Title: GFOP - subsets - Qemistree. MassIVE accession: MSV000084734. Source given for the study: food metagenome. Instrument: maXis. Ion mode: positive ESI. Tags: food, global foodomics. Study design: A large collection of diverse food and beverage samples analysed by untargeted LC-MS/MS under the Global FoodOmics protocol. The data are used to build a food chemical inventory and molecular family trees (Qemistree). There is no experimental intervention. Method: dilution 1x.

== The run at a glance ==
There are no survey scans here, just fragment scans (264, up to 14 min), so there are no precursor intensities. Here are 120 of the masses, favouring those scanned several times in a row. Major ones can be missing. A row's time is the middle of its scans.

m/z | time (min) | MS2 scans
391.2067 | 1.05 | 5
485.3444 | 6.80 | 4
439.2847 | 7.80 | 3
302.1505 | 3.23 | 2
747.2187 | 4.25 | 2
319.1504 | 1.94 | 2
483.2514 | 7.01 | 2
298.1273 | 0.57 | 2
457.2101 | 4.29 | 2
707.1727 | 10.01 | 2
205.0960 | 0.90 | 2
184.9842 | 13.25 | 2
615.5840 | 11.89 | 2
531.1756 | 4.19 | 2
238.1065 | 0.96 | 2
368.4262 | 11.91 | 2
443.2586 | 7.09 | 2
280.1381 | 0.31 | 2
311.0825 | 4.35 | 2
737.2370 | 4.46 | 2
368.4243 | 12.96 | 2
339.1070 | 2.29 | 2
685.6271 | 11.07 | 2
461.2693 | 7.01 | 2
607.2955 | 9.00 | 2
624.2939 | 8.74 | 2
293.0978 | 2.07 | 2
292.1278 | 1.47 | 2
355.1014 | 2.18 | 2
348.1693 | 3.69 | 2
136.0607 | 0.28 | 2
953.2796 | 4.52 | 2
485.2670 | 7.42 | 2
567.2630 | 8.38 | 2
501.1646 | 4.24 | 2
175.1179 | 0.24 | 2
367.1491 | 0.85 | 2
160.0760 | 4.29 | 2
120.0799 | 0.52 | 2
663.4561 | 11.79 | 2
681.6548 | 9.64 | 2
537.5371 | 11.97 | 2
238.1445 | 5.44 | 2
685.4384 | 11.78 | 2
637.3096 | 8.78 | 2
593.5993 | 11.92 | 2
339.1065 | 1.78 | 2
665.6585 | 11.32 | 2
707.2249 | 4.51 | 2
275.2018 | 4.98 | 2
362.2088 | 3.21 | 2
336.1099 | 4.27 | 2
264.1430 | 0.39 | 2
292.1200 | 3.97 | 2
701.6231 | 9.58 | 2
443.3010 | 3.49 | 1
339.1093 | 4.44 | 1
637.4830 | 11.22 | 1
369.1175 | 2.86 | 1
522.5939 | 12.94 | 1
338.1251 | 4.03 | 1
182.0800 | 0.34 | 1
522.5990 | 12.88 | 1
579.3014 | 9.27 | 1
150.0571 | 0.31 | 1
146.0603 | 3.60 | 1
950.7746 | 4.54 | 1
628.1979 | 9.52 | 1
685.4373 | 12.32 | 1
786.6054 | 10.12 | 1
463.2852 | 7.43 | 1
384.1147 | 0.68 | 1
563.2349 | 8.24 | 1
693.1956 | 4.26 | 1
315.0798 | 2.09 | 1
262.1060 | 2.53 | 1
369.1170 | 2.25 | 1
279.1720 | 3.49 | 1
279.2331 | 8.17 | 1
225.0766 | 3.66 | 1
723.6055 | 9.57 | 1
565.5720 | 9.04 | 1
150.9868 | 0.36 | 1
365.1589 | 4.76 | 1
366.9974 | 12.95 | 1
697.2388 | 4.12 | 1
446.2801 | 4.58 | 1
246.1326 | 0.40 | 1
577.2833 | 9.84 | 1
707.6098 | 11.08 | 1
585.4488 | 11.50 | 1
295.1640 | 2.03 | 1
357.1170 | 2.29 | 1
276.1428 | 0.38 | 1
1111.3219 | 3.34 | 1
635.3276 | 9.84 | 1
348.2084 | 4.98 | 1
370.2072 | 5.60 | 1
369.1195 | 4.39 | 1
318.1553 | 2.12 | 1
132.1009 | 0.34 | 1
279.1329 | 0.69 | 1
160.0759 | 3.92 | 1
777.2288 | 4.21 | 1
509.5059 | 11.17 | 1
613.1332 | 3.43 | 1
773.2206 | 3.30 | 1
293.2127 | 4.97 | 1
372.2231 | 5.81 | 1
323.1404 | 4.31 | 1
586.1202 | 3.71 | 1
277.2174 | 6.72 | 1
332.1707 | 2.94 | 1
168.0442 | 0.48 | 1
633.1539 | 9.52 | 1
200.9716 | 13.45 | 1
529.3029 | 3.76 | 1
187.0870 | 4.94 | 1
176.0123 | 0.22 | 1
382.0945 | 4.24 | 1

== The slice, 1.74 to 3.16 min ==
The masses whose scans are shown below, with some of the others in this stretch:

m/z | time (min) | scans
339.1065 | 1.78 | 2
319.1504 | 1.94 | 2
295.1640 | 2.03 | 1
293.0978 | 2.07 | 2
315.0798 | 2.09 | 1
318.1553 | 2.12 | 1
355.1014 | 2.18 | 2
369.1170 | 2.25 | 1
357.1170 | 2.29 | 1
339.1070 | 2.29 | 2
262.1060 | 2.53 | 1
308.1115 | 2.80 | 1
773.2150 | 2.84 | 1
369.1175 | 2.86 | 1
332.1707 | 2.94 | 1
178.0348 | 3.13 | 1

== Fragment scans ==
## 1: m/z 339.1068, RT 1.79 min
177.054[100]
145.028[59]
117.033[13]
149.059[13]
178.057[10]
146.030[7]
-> The ion is C16H19O8+. Estimated probability 0.99.
Assigned peaks:
177.054: C10H9O3+
149.059: C9H9O2+
145.028: C9H5O2+
117.033: C8H5O+

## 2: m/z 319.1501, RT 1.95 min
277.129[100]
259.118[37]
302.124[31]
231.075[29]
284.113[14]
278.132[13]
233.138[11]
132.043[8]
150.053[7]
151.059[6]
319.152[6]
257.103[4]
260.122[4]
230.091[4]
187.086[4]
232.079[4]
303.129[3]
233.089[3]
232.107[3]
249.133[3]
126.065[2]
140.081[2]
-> Ion formula probably C14H19N6O3+. Estimated probability 0.77.
Assigned peaks:
319.152: C14H19N6O3+ (precursor)
302.124: C14H16N5O3+ (NH3 lost)
284.113: C14H14N5O2+ (H2O + NH3 lost)
277.129: C13H17N4O3+ (CH2N2 lost)
259.118: C13H15N4O2+ (CH4N2O lost)
257.103: C13H13N4O2+ (CH6N2O lost)
231.075: C12H11N2O3+ (C2H8N4 lost)

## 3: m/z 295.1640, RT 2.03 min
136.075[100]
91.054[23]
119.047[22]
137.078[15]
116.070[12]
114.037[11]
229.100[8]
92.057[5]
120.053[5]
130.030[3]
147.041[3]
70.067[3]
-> H-Tyr-Leu-OH, CC(C)CC(NC(=O)C(N)Cc1ccc(O)cc1)C(=O)O or a close isomer (C15H22N2O4, [M+H]+). Estimated probability 0.93.
Candidates for C15H22N2O4 [M+H]+, with the chance of each:
H-Tyr-Leu-OH, CC(C)CC(NC(=O)C(N)Cc1ccc(O)cc1)C(=O)O: 0.39
H-Tyr-Ile-OH, CCC(C)C(NC(=O)C(N)Cc1ccc(O)cc1)C(=O)O: 0.09
none of these: 0.52
Assigned peaks:
229.100: C13H13N2O2+
136.075: C8H10NO+
116.070: C5H10NO2+
91.054: C7H7+

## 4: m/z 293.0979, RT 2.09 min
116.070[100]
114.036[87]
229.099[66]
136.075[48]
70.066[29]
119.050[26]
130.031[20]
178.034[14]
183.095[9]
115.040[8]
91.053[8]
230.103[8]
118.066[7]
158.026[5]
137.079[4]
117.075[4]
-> C11H21N2O3S2+; most likely C11H20N2O3S2 as [M+H]+. No structure assigned. Estimated probability 0.83.
Assigned peaks:
229.099: C10H17N2O2S+ (CH4OS lost)
183.095: C9H15N2S+
158.026: C6H8NO2S+
136.075: C8H10NO+
130.031: C5H8NOS+
119.050: C8H7O+
118.066: C8H8N+
116.070: C5H10NO2+
114.036: C5H8NS+
91.053: C7H7+
70.066: C4H8N+

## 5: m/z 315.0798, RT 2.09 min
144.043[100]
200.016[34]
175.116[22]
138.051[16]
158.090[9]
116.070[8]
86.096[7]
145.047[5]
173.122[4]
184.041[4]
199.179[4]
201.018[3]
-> Elutes with scan 4, and together they fit one molecule, C11H20N2O3S2, as [M+H]+ there and [M+Na]+ here. The ion is then C11H20N2NaO3S2+.
Assigned peaks:
175.116: C9H19OS+
138.051: C5H9NNaO2+
116.070: C5H10NO2+
86.096: C5H12N+

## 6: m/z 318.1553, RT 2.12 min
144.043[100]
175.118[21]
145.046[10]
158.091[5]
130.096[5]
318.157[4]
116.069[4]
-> [M+H]+ of C15H19N5O3; best candidate, uncertain: N-(1H-indolyl-3-carbonyl)-arginine (2), N=C(N)NCCCC(NC(=O)c1c[nH]c2ccccc12)C(=O)O. Estimated probability 0.55.
Candidates for C15H19N5O3 [M+H]+, with the chance of each:
N-(1H-indolyl-3-carbonyl)-arginine (2), N=C(N)NCCCC(NC(=O)c1c[nH]c2ccccc12)C(=O)O: 0.55
none of these: 0.45
Assigned peaks:
318.157: C15H20N5O3+ (precursor)
175.118: C6H15N4O2+
158.091: C6H12N3O2+
130.096: C5H12N3O+

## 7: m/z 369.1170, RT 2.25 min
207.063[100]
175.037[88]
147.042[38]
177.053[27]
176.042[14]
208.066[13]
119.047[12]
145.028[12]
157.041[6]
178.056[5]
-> The ion is C17H21O9+. Estimated probability 1.00.
Assigned peaks:
207.063: C11H11O4+
175.037: C10H7O3+
145.028: C9H5O2+

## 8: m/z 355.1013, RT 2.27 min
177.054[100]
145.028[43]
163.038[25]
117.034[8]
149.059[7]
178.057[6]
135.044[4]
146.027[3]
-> Likely Chlorogenic Acid, O=C(C=Cc1ccc(O)c(O)c1)OC1CC(O)(C(=O)O)CC(O)C1O or a close isomer (C16H18O9, [M+H]+). Estimated probability 0.73.
Candidates for C16H18O9 [M+H]+, with the chance of each:
Chlorogenic Acid, O=C(C=Cc1ccc(O)c(O)c1)OC1CC(O)(C(=O)O)CC(O)C1O: 0.38
Cryptochlorogenic acid, O=C(C=Cc1ccc(O)c(O)c1)OC1C(O)CC(O)(C(=O)O)CC1O: 0.03
1-Caffeoylquinic acid, O=C(C=Cc1ccc(O)c(O)c1)OC1(C(=O)O)CC(O)C(O)C(O)C1: 0.03
none of these: 0.56
Assigned peaks:
177.054: C10H9O3+
163.038: C9H7O3+
149.059: C9H9O2+
145.028: C9H5O2+
117.034: C8H5O+

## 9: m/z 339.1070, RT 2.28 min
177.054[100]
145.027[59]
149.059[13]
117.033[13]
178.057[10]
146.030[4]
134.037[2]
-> The ion is C16H19O8+. Estimated probability 0.99. Likely class: Cinnamic acids and derivatives.
Assigned peaks:
177.054: C10H9O3+
149.059: C9H9O2+
145.027: C9H5O2+
117.033: C8H5O+

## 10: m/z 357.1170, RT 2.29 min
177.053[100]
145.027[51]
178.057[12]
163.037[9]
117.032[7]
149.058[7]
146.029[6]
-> C16H21O9+; most likely C16H20O9 as [M+H]+. No structure assigned. Estimated probability 0.99.
Candidates for C16H20O9 [M+H]+, with the chance of each:
Feruloyl Hexoside, COc1cc(C=CC(=O)OC2OC(CO)C(O)C(O)C2O)ccc1O: 0.20
HY-N2723, COc1cc(C=CC(=O)OCC2OC(O)C(O)C(O)C2O)ccc1O: 0.08
none of these: 0.72
Assigned peaks:
177.053: C10H9O3+
163.037: C9H7O3+
145.027: C9H5O2+
117.032: C8H5O+

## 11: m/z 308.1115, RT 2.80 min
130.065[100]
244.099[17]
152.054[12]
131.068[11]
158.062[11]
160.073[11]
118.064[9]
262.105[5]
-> C15H18NO6+; most likely C15H17NO6 as [M+H]+. No structure assigned. Estimated probability 0.97.
Assigned peaks:
262.105: C14H16NO4+ (CH2O2 lost)
244.099: C14H14NO3+ (CH2O2 + H2O lost)
158.062: C10H8NO+
152.054: C4H10NO5+
130.065: C9H8N+
118.064: C8H8N+

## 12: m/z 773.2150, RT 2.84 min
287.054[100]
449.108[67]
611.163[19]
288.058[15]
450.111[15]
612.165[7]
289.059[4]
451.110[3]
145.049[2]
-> The ion is C33H41O21+. Estimated probability 1.00.
Assigned peaks:
611.163: C27H31O16+
449.108: C21H21O11+
287.054: C15H11O6+

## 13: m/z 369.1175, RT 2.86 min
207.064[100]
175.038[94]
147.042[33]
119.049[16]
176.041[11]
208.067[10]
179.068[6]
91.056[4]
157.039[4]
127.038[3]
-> The ion is C17H21O9+. Estimated probability 1.00. Likely class: Cinnamic acids and derivatives.
Assigned peaks:
207.064: C11H11O4+
175.038: C10H7O3+
119.049: C8H7O+

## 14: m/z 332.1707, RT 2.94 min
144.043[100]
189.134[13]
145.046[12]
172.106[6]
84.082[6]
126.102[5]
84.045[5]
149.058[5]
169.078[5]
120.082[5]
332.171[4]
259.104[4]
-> C16H22N5O3+; most likely C16H21N5O3 as [M+H]+. No structure assigned. Estimated probability 0.95.
Candidates for C16H21N5O3 [M+H]+, with the chance of each:
CN(CCCC(NC(=O)c1c[nH]c2ccccc12)C(=O)O)C(=N)N (in silico): 0.07
CN=C(N)NCCCC(NC(=O)c1c[nH]c2ccccc12)C(=O)O (in silico): 0.03
none of these: 0.90
Assigned peaks:
332.171: C16H22N5O3+ (precursor)
189.134: C7H17N4O2+
172.106: C7H14N3O2+
169.078: C11H9N2+
126.102: C6H12N3+
120.082: C8H10N+
84.082: C5H10N+
84.045: C4H6NO+

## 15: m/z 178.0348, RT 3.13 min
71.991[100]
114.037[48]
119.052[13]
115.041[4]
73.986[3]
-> Likely sulforaphane, C[S+]([O-])CCCCN=C=S (C6H11NOS2, [M+H]+). Estimated probability 0.85.
Candidates for C6H11NOS2 [M+H]+, with the chance of each:
sulforaphane, C[S+]([O-])CCCCN=C=S: 0.85
1-isothiocyanato-3-methylsulfinylbutane, CC(CCN=C=S)S(C)=O: 0.03
none of these: 0.12
Assigned peaks:
119.052: C5H11OS+ (piece *CCCC[S+](C)[O-])
114.037: C5H8NS+ (piece *CCCCN=C=S)
71.991: C2H2NS+

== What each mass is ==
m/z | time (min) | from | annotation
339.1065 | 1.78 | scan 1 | C16H19O8+
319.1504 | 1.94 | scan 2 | tentatively C14H19N6O3+
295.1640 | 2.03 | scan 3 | H-Tyr-Leu-OH or an isomer, C15H22N2O4 [M+H]+
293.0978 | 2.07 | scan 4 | probably C11H20N2O3S2 [M+H]+
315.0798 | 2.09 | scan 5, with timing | probably [M+Na]+ of the molecule that gives 293.0978 (C11H20N2O3S2)
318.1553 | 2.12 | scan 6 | tentatively N-(1H-indolyl-3-carbonyl)-arginine (2), C15H19N5O3 [M+H]+
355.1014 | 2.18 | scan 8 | likely Chlorogenic Acid or an isomer, C16H18O9 [M+H]+
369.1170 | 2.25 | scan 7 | C17H21O9+
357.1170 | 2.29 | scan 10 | probably C16H20O9 [M+H]+
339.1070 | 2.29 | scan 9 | C16H19O8+
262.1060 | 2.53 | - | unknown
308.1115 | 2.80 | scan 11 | probably C15H17NO6 [M+H]+
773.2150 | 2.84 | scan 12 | C33H41O21+
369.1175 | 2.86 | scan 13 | C17H21O9+
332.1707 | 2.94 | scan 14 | probably C16H21N5O3 [M+H]+
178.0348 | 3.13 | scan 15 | likely sulforaphane, C6H11NOS2 [M+H]+

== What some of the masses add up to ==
- At 2.07 min, 2 masses probably come from one molecule, C11H20N2O3S2: 293.0978 [M+H]+ and 315.0798 [M+Na]+.